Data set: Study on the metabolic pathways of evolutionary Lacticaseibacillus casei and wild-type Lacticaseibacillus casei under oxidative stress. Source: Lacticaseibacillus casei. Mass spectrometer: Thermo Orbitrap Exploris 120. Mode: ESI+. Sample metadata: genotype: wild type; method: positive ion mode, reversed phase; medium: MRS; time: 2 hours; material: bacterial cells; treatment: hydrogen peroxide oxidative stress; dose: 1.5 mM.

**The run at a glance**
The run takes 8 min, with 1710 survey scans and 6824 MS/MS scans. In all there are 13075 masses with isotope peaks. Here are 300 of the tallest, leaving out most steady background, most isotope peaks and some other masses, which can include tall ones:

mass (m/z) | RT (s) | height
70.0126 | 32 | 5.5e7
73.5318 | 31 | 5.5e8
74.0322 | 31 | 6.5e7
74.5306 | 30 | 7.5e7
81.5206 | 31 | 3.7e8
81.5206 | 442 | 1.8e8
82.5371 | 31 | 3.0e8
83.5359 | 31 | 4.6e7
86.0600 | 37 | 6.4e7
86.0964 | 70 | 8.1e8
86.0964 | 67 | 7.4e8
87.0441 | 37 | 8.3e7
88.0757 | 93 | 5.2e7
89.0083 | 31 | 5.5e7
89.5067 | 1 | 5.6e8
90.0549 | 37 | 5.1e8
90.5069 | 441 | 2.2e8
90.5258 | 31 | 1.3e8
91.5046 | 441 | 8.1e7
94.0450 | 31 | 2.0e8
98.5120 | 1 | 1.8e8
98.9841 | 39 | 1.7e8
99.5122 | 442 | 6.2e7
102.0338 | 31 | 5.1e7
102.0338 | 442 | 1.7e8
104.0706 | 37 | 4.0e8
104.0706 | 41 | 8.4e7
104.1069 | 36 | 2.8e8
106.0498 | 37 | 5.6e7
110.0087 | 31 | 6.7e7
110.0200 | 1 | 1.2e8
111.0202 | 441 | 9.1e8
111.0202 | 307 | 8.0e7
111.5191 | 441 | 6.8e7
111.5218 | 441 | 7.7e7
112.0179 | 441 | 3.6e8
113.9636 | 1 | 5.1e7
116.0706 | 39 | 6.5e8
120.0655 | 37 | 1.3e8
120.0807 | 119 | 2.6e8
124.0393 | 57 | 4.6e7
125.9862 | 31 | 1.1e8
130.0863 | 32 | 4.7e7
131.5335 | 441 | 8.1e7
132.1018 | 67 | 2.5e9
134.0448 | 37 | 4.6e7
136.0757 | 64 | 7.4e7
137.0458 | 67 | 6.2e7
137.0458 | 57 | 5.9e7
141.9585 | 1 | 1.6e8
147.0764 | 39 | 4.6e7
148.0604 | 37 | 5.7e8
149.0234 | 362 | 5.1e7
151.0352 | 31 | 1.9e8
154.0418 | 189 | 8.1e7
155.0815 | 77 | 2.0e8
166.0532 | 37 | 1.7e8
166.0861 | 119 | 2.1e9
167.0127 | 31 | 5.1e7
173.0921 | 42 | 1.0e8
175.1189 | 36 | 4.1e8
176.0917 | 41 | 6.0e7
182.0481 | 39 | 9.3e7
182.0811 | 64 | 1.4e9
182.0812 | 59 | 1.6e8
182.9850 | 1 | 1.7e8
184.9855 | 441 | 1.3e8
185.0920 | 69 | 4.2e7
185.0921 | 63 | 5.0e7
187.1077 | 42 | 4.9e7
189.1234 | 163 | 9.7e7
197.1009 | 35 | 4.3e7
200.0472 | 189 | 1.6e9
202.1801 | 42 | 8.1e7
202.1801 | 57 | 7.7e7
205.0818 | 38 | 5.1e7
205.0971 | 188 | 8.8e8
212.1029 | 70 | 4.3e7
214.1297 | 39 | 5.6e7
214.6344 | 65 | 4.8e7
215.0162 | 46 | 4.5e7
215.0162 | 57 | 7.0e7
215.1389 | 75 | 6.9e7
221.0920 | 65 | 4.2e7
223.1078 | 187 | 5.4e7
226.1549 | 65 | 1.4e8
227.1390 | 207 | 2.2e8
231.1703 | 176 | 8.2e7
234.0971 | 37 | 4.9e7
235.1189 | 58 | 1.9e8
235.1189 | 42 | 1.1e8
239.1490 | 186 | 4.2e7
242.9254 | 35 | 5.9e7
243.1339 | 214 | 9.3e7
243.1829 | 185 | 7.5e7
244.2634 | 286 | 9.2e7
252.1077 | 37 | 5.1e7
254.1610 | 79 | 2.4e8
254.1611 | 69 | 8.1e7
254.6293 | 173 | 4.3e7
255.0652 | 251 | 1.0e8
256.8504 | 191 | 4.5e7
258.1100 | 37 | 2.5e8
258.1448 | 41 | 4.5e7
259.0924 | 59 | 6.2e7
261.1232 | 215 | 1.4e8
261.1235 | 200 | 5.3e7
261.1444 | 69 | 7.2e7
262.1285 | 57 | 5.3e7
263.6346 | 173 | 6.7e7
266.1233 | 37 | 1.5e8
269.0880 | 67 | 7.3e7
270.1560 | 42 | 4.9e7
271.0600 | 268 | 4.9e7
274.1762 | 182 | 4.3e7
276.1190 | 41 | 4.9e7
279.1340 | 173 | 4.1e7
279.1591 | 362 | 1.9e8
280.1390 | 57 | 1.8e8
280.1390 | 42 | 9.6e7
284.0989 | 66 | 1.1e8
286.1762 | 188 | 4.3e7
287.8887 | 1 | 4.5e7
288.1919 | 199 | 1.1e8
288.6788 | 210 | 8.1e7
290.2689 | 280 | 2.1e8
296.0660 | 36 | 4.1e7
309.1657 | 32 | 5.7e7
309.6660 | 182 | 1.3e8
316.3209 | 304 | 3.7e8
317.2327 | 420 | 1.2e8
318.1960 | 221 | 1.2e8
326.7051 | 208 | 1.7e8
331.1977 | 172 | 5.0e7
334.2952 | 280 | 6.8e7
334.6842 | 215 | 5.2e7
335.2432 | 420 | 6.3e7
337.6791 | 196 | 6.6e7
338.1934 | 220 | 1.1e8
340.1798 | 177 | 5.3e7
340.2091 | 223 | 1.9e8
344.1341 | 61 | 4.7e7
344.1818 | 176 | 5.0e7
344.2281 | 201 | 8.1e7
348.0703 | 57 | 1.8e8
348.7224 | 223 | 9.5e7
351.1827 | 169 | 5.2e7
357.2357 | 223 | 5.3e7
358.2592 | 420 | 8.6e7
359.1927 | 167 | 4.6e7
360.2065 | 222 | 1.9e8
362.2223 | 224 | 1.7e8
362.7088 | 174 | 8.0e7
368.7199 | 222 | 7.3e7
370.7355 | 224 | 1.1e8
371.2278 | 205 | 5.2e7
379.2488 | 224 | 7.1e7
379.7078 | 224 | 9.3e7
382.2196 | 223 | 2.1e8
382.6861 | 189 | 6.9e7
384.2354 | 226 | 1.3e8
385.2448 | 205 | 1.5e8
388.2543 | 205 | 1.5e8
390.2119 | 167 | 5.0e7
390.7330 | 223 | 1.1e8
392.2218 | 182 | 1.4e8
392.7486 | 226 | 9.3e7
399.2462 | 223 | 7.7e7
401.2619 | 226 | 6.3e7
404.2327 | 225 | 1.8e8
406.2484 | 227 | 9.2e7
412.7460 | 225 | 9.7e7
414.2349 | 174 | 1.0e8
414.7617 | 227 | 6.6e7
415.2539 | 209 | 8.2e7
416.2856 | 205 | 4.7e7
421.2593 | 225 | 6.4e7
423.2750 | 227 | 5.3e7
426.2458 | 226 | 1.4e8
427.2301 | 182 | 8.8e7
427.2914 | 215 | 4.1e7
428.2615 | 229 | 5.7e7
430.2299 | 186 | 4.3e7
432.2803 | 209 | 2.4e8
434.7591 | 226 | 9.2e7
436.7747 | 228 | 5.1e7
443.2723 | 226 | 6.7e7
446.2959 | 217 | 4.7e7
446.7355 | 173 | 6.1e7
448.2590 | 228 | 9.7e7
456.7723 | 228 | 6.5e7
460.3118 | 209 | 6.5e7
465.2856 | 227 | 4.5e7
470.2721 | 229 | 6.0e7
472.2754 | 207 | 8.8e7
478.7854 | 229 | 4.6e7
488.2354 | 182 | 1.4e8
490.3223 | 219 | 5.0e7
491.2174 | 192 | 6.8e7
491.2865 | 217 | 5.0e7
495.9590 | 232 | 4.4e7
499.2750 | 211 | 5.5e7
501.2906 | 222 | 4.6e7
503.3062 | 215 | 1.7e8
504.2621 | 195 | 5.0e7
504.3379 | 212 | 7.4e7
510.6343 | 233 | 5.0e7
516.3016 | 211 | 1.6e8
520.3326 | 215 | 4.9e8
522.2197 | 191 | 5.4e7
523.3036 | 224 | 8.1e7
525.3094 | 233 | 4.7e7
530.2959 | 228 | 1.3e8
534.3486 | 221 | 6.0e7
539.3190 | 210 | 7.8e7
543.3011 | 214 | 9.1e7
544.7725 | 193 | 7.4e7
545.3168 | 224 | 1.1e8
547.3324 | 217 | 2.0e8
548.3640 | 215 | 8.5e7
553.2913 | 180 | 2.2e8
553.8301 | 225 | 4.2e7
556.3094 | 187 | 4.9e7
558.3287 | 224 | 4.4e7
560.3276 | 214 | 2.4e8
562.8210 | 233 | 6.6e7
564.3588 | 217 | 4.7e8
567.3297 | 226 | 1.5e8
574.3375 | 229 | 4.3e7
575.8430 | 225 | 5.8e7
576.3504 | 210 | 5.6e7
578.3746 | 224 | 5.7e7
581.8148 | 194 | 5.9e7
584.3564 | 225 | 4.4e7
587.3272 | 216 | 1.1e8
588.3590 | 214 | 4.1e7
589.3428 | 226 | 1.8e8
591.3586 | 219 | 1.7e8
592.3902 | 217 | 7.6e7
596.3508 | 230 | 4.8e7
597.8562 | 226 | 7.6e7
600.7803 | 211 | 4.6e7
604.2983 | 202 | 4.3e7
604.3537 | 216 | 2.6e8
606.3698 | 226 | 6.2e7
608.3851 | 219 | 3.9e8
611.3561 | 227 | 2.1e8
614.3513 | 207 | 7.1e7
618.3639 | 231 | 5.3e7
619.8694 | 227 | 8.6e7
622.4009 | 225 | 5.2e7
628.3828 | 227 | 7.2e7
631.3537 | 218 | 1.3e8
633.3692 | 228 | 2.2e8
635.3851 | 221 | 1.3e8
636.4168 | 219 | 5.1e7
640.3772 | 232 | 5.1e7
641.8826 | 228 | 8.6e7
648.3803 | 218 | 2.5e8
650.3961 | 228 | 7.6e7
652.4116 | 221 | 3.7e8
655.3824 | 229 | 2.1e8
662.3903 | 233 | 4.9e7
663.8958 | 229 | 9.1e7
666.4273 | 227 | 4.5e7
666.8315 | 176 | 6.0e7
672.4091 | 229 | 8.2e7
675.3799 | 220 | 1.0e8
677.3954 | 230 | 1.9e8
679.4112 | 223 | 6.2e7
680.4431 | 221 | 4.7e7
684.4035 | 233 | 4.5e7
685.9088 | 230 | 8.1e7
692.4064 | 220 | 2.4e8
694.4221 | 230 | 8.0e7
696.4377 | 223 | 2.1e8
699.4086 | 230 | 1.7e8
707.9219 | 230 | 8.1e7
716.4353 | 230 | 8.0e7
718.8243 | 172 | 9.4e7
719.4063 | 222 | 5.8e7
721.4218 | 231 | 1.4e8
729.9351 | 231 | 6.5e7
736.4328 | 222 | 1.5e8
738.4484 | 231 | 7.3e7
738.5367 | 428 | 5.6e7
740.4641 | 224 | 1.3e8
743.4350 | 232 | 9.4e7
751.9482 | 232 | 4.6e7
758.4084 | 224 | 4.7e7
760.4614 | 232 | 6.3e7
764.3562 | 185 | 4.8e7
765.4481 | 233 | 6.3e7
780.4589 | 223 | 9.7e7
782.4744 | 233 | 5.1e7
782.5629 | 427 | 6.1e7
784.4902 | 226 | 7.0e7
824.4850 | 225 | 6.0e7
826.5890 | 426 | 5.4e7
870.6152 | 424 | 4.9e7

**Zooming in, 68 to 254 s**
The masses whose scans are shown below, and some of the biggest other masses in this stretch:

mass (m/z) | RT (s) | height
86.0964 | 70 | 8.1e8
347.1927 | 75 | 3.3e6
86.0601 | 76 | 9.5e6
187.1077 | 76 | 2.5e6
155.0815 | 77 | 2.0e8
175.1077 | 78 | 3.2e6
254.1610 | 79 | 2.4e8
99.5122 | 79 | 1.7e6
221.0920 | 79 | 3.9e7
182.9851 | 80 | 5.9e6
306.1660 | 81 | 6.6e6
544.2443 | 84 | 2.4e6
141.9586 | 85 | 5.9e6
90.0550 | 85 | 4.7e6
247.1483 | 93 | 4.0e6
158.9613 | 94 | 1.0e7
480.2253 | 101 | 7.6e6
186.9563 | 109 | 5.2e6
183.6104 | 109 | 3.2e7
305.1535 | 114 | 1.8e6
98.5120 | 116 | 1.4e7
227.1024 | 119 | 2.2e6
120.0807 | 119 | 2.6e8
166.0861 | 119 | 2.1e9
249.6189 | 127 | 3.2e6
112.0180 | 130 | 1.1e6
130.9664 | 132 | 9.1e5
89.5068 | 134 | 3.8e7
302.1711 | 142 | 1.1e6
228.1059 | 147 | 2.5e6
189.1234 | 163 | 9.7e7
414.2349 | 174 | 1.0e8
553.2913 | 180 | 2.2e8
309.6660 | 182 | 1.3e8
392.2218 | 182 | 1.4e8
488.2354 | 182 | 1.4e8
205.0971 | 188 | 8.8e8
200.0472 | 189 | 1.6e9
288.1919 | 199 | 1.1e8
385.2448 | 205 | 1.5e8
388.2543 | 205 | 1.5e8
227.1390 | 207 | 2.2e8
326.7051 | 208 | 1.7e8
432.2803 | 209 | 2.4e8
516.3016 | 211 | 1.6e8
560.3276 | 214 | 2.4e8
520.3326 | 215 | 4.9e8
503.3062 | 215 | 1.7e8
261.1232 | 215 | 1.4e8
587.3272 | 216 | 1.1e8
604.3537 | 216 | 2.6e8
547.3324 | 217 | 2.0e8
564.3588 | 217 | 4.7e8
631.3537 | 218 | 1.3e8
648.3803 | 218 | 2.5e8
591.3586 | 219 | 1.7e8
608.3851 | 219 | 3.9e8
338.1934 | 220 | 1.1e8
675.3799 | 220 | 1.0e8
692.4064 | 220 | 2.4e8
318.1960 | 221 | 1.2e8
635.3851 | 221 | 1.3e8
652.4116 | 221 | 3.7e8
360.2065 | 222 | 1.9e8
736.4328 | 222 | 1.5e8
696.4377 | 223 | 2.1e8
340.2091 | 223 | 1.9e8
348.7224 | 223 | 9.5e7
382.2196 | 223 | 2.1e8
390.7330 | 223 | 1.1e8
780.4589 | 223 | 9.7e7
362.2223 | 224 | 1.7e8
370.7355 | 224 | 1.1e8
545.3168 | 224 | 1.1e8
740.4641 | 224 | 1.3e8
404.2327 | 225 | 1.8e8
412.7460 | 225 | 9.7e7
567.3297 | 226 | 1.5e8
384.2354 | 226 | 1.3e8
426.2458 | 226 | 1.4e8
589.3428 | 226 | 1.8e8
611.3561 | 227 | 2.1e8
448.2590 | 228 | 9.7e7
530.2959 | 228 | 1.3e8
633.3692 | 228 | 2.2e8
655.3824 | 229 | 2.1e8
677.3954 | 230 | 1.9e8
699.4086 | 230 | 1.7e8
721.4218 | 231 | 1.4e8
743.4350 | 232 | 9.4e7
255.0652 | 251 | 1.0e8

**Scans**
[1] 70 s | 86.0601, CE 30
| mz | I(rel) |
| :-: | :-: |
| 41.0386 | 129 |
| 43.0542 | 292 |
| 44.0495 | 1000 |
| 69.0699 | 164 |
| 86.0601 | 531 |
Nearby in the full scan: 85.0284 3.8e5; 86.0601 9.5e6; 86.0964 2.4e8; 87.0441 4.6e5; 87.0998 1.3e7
C4H8NO+; most likely C4H7NO as [M+H]+. No structure assigned. The spectrum may be mixed.
Possible structures for C4H7NO [M+H]+ (probability): pyrrolidin-3-one, O=C1CCNC1 0.10; 2-methylazetidin-3-one, CC1NCC1=O 0.03; none of these 0.87
Fragment ions: 41.0386 = C3H5+ (CH3NO lost); 43.0542 = C3H7+ (HNCO lost); 44.0495 = C2H6N+ (C2H2O lost); 86.0601 = precursor

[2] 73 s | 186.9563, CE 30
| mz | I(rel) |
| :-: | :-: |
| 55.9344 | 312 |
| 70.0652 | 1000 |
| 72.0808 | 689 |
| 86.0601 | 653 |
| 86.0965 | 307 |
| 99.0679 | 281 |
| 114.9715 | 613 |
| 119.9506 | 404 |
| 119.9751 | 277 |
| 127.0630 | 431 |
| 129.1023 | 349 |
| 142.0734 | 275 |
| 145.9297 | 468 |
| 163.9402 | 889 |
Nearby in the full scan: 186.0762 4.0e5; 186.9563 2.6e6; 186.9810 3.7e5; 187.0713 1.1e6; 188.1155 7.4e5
Reads as iron adduct ion (FeC4H5NO4+).

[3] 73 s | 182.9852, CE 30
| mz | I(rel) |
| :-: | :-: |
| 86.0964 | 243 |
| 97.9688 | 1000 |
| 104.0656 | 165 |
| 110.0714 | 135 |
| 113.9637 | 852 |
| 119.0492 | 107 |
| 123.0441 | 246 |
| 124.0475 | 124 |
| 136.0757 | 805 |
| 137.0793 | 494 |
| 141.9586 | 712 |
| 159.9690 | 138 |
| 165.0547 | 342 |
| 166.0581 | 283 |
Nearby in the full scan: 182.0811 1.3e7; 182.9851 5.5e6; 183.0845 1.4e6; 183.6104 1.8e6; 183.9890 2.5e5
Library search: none. No formula scored well.

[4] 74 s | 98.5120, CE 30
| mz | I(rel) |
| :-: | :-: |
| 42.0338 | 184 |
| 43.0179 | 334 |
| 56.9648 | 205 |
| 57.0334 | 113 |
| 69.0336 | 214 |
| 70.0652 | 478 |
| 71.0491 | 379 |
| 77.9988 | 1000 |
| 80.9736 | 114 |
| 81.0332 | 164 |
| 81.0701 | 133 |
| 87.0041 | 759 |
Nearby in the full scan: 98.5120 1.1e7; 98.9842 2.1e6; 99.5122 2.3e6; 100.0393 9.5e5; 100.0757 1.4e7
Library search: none. No formula scored well.

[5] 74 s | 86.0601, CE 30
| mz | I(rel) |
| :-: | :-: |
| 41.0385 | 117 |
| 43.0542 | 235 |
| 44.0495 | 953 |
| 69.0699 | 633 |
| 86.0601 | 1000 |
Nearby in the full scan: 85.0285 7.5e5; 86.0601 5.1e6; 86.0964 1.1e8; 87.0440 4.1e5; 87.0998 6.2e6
C4H8NO+; most likely C4H7NO as [M+H]+. No structure assigned. The spectrum may be mixed.
Possible structures for C4H7NO [M+H]+ (probability): pyrrolidin-3-one, O=C1CCNC1 0.10; 2-methylazetidin-3-one, CC1NCC1=O 0.03; none of these 0.87
Fragment ions: 41.0385 = C3H5+ (CH3NO lost); 43.0542 = C3H7+ (HNCO lost); 44.0495 = C2H6N+ (C2H2O lost); 86.0601 = precursor

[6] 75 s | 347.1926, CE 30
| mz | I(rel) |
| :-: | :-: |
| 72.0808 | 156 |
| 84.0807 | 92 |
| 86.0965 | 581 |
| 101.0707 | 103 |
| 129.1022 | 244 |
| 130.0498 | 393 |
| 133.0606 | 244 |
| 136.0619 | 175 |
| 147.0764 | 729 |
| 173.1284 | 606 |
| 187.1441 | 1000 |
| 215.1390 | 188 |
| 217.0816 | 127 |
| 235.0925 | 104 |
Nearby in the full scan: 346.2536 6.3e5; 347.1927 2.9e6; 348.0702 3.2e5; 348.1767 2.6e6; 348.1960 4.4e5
C14H27N4O6+; most likely C14H26N4O6 as [M+H]+. No structure assigned. Likely class: Polypeptides.
Possible structures for C14H26N4O6 [M+H]+ (probability): Leu-Ser-Gln, CC(C)CC(N)C(=O)NC(CO)C(=O)NC(CCC(N)=O)C(=O)O 0.08; Ser-Leu-Gln, CC(C)CC(NC(=O)C(N)CO)C(=O)NC(CCC(N)=O)C(=O)O 0.06; none of these 0.86
Fragment ions: 72.0808 = C4H10N+; 84.0807 = C5H10N+; 86.0965 = C5H12N+; 101.0707 = C4H9N2O+; 129.1022 = C6H13N2O+; 130.0498 = C5H8NO3+; 133.0606 = C4H9N2O3+; 147.0764 = C5H11N2O3+; 173.1284 = C8H17N2O2+; 187.1441 = C9H19N2O2+; 215.1390 = C10H19N2O3+; 217.0816 = C8H13N2O5+; 235.0925 = C8H15N2O6+

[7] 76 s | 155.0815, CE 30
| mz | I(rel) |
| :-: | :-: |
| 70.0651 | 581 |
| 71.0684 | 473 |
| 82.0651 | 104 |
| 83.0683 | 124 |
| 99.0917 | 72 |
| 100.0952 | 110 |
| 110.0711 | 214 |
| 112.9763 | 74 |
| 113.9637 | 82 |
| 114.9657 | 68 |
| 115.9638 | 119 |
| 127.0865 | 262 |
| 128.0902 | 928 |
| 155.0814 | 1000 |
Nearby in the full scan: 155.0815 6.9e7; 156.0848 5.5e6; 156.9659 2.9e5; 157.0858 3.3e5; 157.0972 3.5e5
The ion is C7H11N2O2+. May be an in-source fragment. Some main peaks are unassigned, so the spectrum may be mixed.

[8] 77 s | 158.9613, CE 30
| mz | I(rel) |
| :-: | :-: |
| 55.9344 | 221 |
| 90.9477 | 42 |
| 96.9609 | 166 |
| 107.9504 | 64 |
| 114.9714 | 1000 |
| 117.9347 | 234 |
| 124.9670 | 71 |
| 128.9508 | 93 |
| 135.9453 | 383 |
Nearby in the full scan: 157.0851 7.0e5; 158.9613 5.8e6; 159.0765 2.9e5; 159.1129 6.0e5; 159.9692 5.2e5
Likely salt cluster ion.

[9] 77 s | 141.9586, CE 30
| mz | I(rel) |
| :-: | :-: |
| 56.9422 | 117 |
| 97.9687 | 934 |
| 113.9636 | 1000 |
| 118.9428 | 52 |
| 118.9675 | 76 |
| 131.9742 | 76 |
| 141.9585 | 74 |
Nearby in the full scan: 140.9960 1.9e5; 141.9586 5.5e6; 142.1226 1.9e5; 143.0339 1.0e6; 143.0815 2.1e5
Likely inorganic or metal-containing ion.

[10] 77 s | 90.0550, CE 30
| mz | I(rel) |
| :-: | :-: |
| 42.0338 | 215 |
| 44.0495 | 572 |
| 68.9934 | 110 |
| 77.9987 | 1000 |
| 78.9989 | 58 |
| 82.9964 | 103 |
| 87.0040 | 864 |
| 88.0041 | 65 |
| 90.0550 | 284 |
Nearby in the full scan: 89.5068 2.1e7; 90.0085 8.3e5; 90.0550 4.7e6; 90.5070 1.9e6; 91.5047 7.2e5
C3H8NO2+; most likely C3H7NO2 as [M+H]+. No structure assigned. Some main peaks are unassigned, so the spectrum may be mixed. The spectrum may be mixed.

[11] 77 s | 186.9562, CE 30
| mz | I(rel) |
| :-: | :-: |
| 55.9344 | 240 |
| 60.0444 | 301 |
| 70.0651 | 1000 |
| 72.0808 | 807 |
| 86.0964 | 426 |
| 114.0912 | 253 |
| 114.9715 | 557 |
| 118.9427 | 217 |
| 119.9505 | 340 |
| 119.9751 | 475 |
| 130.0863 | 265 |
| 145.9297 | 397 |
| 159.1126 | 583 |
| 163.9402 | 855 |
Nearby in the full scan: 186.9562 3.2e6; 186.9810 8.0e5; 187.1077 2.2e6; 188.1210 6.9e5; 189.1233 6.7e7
Reads as iron adduct ion (FeC4H5NO4+). The spectrum may be mixed.

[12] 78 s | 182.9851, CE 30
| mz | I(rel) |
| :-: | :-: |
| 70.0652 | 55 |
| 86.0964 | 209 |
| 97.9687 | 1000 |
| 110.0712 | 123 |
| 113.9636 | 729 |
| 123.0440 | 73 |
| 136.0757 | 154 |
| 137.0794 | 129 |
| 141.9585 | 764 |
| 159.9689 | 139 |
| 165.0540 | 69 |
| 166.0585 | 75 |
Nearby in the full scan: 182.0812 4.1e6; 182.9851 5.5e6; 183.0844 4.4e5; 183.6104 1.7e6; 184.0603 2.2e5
Likely inorganic or metal-containing ion.

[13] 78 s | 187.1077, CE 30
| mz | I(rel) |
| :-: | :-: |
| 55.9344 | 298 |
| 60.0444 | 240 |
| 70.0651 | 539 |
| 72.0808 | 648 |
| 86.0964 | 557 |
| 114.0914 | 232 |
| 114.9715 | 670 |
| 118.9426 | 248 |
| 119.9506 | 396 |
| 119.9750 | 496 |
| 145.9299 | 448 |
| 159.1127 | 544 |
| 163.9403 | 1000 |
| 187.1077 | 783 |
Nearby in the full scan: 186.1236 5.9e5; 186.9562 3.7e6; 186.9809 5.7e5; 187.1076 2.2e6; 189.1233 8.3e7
The ion is C8H15N2O3+. A better scan would help confirm this. The spectrum may be mixed.

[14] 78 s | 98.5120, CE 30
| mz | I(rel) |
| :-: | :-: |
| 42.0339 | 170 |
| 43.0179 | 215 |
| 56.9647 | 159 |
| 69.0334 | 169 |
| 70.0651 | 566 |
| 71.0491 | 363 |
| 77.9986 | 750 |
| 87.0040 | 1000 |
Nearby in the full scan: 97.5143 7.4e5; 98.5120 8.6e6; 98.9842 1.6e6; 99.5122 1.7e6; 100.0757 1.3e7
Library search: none. No formula scored well.

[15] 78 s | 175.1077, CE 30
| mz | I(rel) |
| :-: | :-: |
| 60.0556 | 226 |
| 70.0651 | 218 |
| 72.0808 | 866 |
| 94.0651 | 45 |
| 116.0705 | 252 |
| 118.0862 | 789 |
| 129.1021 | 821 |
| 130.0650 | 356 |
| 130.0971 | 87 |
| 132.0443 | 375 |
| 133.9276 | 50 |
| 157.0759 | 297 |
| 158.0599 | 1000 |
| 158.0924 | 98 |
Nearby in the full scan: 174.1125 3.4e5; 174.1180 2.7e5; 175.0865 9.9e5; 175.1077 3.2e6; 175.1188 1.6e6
Tentatively Gly-Val, CC(C)C(NC(=O)CN)C(=O)O or a related isomer (C7H14N2O3, [M+H]+). Likely class: Carboxylic acids and derivatives.
Fragment ions: 70.0651 = C4H8N+; 72.0808 = C4H10N+; 94.0651 = C6H8N+; 116.0705 = C5H10NO2+ (C2H5NO lost); 118.0862 = C5H12NO2+ (C2H3NO lost); 129.1021 = C6H13N2O+ (CH2O2 lost)

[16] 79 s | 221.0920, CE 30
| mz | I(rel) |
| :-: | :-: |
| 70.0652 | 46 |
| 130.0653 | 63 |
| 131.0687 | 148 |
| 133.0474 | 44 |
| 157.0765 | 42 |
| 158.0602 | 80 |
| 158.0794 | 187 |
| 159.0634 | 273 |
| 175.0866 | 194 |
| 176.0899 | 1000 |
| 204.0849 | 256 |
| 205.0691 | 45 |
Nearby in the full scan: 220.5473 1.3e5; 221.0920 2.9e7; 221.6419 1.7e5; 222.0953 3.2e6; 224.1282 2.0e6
Tentative composition C11H13N2O3+. Some main peaks are unassigned, so the spectrum may be mixed.

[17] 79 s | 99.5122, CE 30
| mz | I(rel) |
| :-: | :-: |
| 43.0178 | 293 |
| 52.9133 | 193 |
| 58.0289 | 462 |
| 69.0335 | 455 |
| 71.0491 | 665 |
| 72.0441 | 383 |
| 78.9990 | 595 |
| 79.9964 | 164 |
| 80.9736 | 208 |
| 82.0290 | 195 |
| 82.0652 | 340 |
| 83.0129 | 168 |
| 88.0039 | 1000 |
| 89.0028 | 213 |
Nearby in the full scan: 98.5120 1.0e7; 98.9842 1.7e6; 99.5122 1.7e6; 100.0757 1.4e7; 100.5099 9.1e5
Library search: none. No formula scored well. The spectrum may be mixed.

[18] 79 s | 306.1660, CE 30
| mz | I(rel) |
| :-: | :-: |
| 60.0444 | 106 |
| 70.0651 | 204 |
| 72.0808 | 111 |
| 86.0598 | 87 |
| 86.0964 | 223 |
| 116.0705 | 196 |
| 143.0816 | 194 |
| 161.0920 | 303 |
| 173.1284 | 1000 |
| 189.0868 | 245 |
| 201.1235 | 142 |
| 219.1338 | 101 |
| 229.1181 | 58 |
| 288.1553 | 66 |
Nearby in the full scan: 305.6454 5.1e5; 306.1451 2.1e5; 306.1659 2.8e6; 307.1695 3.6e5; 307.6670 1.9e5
Tentatively Ser-Thr-Val, CC(C)C(NC(=O)C(NC(=O)C(N)CO)C(C)O)C(=O)O or a related isomer (C12H23N3O6, [M+H]+).
Possible structures for C12H23N3O6 [M+H]+ (probability): Ser-Thr-Val, CC(C)C(NC(=O)C(NC(=O)C(N)CO)C(C)O)C(=O)O 0.36; none of these 0.64
Fragment ions: 60.0444 = C2H6NO+; 70.0651 = C4H8N+; 72.0808 = C4H10N+; 86.0598 = C4H8NO+; 86.0964 = C5H12N+; 116.0705 = C5H10NO2+; 143.0816 = C6H11N2O2+; 161.0920 = C6H13N2O3+; 173.1284 = C8H17N2O2+; 189.0868 = C7H13N2O4+; 201.1235 = C9H17N2O3+; 219.1338 = C9H19N2O4+ (C3H5NO2 lost); 229.1181 = C10H17N2O4+ (C2H7NO2 lost); 288.1553 = C12H22N3O5+ (H2O lost)

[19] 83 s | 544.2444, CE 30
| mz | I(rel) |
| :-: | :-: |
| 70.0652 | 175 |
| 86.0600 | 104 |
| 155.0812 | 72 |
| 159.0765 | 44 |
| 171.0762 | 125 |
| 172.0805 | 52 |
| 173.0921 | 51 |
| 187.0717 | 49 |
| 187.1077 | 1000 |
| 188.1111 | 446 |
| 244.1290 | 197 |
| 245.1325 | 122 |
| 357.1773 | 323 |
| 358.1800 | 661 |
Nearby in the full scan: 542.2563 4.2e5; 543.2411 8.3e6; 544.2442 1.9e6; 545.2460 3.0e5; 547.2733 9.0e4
C22H35N6O10+; most likely C22H34N6O10 as [M+H]+. No structure assigned. What was isolated is the M+1 isotope of that ion.

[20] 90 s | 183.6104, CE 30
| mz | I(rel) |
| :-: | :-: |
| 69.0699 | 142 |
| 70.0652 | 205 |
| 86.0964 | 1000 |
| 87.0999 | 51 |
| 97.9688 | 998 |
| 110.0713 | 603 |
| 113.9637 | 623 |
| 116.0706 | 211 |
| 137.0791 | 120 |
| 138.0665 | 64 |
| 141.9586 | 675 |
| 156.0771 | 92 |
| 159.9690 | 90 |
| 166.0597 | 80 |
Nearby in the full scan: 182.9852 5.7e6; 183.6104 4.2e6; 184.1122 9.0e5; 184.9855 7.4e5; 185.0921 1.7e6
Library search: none. No formula scored well. The spectrum may be mixed.

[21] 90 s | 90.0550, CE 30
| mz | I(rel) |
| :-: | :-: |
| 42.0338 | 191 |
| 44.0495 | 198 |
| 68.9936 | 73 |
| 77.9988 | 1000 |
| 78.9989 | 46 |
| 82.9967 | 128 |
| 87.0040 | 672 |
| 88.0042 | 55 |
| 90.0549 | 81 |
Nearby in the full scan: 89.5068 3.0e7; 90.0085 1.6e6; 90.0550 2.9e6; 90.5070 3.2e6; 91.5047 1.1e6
The ion is C3H8NO2+. Some main peaks are unassigned, so the spectrum may be mixed. The spectrum may be mixed.

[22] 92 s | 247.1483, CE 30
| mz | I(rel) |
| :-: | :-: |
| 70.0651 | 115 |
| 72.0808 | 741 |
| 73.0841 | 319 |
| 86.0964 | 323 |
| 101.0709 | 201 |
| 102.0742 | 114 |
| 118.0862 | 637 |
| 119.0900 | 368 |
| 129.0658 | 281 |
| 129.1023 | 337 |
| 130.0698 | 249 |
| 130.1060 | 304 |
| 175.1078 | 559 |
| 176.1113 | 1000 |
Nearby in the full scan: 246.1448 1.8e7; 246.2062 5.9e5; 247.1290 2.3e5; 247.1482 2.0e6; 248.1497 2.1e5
C10H20N3O4+; most likely C10H19N3O4 as [M+H]+. No structure assigned. What was isolated is the M+1 isotope of that ion.

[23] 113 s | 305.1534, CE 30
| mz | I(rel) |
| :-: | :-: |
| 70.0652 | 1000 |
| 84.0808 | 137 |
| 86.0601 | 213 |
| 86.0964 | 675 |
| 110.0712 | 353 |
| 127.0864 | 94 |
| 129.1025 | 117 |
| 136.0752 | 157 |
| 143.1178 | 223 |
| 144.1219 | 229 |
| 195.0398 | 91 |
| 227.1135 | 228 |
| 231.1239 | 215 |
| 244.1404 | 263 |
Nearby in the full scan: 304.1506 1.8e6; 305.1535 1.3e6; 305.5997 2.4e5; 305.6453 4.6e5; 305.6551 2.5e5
C12H22N3O6+; most likely C12H21N3O6 as [M+H]+. No structure assigned. What was isolated is the M+1 isotope of that ion.

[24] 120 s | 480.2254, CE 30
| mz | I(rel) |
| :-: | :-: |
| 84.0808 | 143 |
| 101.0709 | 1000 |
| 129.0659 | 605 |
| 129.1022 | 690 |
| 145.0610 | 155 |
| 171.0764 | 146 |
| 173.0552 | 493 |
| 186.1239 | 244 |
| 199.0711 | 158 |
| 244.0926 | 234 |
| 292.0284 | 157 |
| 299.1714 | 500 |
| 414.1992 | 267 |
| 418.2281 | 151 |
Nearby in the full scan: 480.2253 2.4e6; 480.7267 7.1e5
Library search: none. No formula scored well. By mass alone: 173.0552 C6H9N2O4+, 171.0764 C7H11N2O3+, 145.0610 C5H9N2O3+, 129.1022 C6H13N2O+, 129.0659 C5H9N2O2+, 101.0709 C4H9N2O+, 84.0808 C5H10N+.

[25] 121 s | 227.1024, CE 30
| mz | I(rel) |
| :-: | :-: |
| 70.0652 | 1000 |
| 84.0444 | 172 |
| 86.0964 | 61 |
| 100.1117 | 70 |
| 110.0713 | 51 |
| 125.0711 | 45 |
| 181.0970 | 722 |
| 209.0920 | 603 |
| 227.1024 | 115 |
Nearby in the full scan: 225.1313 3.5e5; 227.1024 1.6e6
Tentatively Cyclo(Pro-Glu), O=C(O)CCC1NC(=O)C2CCCN2C1=O or a related isomer (C10H14N2O4, [M+H]+). Likely class: Carboxylic acids and derivatives.
Fragment ions: 70.0652 = C4H8N+; 84.0444 = C4H6NO+; 86.0964 = C5H12N+; 125.0711 = C6H9N2O+; 181.0970 = C9H13N2O2+ (CH2O2 lost); 209.0920 = C10H13N2O3+ (H2O lost); 227.1024 = precursor

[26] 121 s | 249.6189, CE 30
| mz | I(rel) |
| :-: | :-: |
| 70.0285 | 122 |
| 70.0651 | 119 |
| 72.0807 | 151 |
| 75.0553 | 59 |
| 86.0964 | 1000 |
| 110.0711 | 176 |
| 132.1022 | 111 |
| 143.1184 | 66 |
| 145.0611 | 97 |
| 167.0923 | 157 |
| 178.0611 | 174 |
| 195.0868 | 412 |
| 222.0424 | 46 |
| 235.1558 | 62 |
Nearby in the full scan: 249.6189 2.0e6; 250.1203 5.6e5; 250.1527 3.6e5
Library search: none. No formula scored well.

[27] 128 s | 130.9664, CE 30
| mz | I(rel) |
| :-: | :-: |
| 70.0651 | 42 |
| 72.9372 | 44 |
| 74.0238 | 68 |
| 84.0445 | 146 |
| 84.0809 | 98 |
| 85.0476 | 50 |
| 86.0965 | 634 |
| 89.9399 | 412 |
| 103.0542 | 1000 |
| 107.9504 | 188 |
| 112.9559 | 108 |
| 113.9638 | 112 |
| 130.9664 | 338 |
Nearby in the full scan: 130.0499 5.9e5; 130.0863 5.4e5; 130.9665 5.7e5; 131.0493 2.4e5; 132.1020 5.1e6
Reads as iron adduct ion (FeC2H5NO2+).

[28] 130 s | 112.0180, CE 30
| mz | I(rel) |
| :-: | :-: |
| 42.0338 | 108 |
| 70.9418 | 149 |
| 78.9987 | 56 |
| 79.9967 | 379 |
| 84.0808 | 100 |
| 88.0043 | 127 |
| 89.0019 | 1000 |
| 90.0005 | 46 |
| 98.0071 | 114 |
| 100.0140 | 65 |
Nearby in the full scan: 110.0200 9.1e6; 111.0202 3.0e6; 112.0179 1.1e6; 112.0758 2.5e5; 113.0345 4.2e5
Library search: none. No formula scored well.

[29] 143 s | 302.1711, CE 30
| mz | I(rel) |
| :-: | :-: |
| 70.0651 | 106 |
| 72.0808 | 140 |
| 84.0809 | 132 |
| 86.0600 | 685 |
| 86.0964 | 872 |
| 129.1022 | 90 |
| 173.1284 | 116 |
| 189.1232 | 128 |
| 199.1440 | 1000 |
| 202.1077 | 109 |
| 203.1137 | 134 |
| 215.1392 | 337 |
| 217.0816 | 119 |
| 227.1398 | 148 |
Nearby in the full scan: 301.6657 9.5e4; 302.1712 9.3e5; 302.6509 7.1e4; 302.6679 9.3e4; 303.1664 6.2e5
Tentative composition C13H24N3O5+.
Fragment ions: 70.0651 = C4H8N+; 72.0808 = C4H10N+; 84.0809 = C5H10N+; 86.0600 = C4H8NO+; 86.0964 = C5H12N+; 129.1022 = C6H13N2O+; 173.1284 = C8H17N2O2+; 189.1232 = C8H17N2O3+; 199.1440 = C10H19N2O2+; 202.1077 = C9H16NO4+; 215.1392 = C10H19N2O3+ (C3H5NO2 lost); 217.0816 = C8H13N2O5+ (C5H11N lost); 227.1398 = C11H19N2O3+ (C2H5NO2 lost)

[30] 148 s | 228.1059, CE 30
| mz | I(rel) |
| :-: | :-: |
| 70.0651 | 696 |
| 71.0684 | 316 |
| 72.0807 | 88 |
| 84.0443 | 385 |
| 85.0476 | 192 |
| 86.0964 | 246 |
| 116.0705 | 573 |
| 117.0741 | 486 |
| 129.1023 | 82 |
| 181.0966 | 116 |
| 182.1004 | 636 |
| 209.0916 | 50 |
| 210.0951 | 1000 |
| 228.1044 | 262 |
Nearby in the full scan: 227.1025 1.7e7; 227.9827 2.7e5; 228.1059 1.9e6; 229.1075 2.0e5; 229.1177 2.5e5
The ion is C10H15N2O4+. What was isolated is the M+1 isotope of that ion.

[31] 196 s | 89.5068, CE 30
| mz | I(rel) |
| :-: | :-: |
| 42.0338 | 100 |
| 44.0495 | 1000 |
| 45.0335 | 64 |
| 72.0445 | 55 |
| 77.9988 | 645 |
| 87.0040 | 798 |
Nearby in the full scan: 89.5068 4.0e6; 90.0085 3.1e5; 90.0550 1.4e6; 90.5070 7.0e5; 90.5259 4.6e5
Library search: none. No formula scored well.

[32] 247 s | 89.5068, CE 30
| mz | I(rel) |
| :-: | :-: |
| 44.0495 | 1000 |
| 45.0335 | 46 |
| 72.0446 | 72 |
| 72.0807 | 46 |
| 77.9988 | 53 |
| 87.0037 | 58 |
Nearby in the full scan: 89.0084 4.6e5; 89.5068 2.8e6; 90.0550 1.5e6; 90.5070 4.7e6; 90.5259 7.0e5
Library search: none. No formula scored well.

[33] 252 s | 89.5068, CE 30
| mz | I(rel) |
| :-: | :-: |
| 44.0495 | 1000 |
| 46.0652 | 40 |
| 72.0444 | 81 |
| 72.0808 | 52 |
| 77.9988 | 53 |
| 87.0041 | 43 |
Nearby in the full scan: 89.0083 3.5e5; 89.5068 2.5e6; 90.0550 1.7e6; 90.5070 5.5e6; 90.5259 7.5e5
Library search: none. No formula scored well. The spectrum may be mixed.

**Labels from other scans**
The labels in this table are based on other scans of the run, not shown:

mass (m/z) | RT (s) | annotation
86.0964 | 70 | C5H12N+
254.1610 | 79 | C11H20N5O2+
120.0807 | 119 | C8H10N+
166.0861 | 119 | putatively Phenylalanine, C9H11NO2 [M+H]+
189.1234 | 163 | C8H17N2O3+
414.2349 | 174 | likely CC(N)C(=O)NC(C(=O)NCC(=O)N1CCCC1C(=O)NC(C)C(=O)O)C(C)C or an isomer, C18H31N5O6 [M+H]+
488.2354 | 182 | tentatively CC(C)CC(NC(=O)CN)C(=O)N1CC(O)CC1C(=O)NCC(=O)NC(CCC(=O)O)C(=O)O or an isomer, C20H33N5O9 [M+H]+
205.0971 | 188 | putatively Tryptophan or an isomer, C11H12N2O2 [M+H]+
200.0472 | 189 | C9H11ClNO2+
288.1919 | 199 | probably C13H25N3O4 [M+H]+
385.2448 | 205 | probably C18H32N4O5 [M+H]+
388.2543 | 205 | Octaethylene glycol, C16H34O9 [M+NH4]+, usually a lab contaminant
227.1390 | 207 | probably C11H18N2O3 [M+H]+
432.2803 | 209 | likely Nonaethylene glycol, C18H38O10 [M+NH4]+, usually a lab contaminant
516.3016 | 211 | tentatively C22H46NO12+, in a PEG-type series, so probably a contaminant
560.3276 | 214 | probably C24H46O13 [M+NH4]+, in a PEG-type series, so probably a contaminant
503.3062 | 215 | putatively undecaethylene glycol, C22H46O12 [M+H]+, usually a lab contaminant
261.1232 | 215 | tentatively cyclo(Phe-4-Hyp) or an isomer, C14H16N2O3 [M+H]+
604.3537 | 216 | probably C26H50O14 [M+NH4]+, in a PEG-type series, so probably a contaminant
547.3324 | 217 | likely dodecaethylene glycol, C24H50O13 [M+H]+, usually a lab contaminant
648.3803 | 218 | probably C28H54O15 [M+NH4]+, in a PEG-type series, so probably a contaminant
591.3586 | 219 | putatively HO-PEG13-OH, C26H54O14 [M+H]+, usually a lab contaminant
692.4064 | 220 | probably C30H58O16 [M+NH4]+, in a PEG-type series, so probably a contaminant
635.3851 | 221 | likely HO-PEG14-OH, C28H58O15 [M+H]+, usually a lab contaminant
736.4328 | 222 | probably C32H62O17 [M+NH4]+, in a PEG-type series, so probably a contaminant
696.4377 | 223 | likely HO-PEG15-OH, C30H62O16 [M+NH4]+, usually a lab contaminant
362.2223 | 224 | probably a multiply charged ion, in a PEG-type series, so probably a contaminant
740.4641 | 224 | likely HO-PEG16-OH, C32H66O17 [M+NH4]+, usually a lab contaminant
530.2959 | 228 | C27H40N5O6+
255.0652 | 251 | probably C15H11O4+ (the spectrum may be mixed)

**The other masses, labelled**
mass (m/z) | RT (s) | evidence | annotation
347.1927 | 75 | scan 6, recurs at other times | probably C14H26N4O6 [M+H]+ (perhaps background, or a peak's tail)
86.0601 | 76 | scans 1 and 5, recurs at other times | probably C4H7NO [M+H]+ (the spectrum may be mixed) (perhaps background, or a peak's tail)
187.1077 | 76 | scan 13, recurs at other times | probably C8H15N2O3+ (the spectrum may be mixed) (perhaps background, or a peak's tail)
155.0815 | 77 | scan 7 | probably C7H11N2O2+ (the spectrum may be mixed)
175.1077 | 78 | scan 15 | tentatively Gly-Val or an isomer, C7H14N2O3 [M+H]+
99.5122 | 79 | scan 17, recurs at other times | unknown (perhaps background, or a peak's tail)
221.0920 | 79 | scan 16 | tentatively C11H13N2O3+ (the spectrum may be mixed)
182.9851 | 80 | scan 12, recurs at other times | probably an inorganic or metal-containing ion (perhaps background, or a peak's tail)
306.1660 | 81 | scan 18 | tentatively Ser-Thr-Val or an isomer, C12H23N3O6 [M+H]+
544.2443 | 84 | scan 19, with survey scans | probably an isotope peak of 543.2411
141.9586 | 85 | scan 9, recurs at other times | probably an inorganic or metal-containing ion (perhaps background, or a peak's tail)
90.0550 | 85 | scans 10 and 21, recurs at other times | probably C3H7NO2 [M+H]+ (the spectrum may be mixed) (perhaps background, or a peak's tail)
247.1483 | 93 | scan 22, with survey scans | probably an isotope peak of 246.1448
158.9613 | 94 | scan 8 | probably a salt cluster ion
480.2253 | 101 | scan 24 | unknown
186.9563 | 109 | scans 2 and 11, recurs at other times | probably an iron adduct ion (perhaps background, or a peak's tail)
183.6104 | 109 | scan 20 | unknown
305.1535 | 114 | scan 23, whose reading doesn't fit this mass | unknown
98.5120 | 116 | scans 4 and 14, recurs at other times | unknown (perhaps background, or a peak's tail)
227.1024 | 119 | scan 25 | tentatively Cyclo(Pro-Glu) or an isomer, C10H14N2O4 [M+H]+
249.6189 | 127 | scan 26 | unknown
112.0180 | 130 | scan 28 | unknown
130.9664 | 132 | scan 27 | probably an iron adduct ion
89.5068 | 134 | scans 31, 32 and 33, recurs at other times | unknown (perhaps background, or a peak's tail)
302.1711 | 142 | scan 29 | tentatively C13H24N3O5+
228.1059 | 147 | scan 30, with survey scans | probably an isotope peak of 227.1025
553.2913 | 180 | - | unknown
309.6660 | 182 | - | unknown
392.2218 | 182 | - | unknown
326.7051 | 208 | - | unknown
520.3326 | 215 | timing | probably [M+NH4]+ of the molecule that gives 503.3062 (putatively undecaethylene glycol), usually a lab contaminant
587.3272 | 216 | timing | probably [M+H]+ of the molecule that gives 604.3537 (C26H50O14), in a PEG-type series, so probably a contaminant
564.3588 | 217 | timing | probably [M+NH4]+ of the molecule that gives 547.3324 (likely dodecaethylene glycol), usually a lab contaminant
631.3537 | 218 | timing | probably [M+H]+ of the molecule that gives 648.3803 (C28H54O15), in a PEG-type series, so probably a contaminant
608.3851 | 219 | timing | probably [M+NH4]+ of the molecule that gives 591.3586 (putatively HO-PEG13-OH), usually a lab contaminant
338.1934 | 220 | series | probably a PEG-type polymer or detergent, one of a series 44.026 Da apart in neutral mass
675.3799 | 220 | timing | probably [M+H]+ of the molecule that gives 692.4064 (C30H58O16), in a PEG-type series, so probably a contaminant
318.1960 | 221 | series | probably a PEG-type polymer or detergent, one of a series 44.026 Da apart in neutral mass
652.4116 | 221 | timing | probably [M+NH4]+ of the molecule that gives 635.3851 (likely HO-PEG14-OH), usually a lab contaminant
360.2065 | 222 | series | probably a PEG-type polymer or detergent, one of a series 44.026 Da apart in neutral mass
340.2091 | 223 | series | probably a PEG-type polymer or detergent, one of a series 44.026 Da apart in neutral mass
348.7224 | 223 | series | probably a PEG-type polymer or detergent, one of a series 44.026 Da apart in neutral mass
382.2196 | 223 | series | probably a PEG-type polymer or detergent, one of a series 44.026 Da apart in neutral mass
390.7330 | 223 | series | probably a PEG-type polymer or detergent, one of a series 44.026 Da apart in neutral mass
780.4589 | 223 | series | probably a PEG-type polymer or detergent, one of a series 44.026 Da apart in neutral mass
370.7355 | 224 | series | probably a PEG-type polymer or detergent, one of a series 44.026 Da apart in neutral mass
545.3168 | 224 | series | probably a PEG-type polymer or detergent, one of a series 44.026 Da apart in neutral mass
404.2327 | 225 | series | probably a PEG-type polymer or detergent, one of a series 44.026 Da apart in neutral mass
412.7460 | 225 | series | probably a PEG-type polymer or detergent, one of a series 44.026 Da apart in neutral mass
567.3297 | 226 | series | probably a PEG-type polymer or detergent, one of a series 44.026 Da apart in neutral mass
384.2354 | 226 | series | probably a PEG-type polymer or detergent, one of a series 44.026 Da apart in neutral mass
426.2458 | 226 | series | probably a PEG-type polymer or detergent, one of a series 44.026 Da apart in neutral mass
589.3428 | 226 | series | probably a PEG-type polymer or detergent, one of a series 44.026 Da apart in neutral mass
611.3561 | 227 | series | probably a PEG-type polymer or detergent, one of a series 44.026 Da apart in neutral mass
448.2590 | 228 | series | probably a PEG-type polymer or detergent, one of a series 44.026 Da apart in neutral mass
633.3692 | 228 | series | probably a PEG-type polymer or detergent, one of a series 44.026 Da apart in neutral mass
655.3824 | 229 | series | probably a PEG-type polymer or detergent, one of a series 44.026 Da apart in neutral mass
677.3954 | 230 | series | probably a PEG-type polymer or detergent, one of a series 44.026 Da apart in neutral mass
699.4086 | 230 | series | probably a PEG-type polymer or detergent, one of a series 44.026 Da apart in neutral mass
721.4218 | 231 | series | probably a PEG-type polymer or detergent, one of a series 44.026 Da apart in neutral mass
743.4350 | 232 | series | probably a PEG-type polymer or detergent, one of a series 44.026 Da apart in neutral mass

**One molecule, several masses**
- At 215 s, 2 masses probably come from one molecule, putatively undecaethylene glycol (C22H46O12), usually a lab contaminant: 503.3062 [M+H]+ and 520.3326 [M+NH4]+.
- At 216 s, 2 masses probably come from one molecule, C26H50O14, in a PEG-type series, so probably a contaminant: 604.3537 [M+NH4]+ and 587.3272 [M+H]+.
- At 217 s, 2 masses probably come from one molecule, likely dodecaethylene glycol (C24H50O13), usually a lab contaminant: 547.3324 [M+H]+ and 564.3588 [M+NH4]+.
- At 218 s, 2 masses probably come from one molecule, C28H54O15, in a PEG-type series, so probably a contaminant: 648.3803 [M+NH4]+ and 631.3537 [M+H]+.
- At 219 s, 2 masses probably come from one molecule, putatively HO-PEG13-OH (C26H54O14), usually a lab contaminant: 591.3586 [M+H]+ and 608.3851 [M+NH4]+.
- At 220 s, 2 masses probably come from one molecule, C30H58O16, in a PEG-type series, so probably a contaminant: 692.4064 [M+NH4]+ and 675.3799 [M+H]+.
- At 221 s, 2 masses probably come from one molecule, likely HO-PEG14-OH (C28H58O15), usually a lab contaminant: 635.3851 [M+H]+ and 652.4116 [M+NH4]+.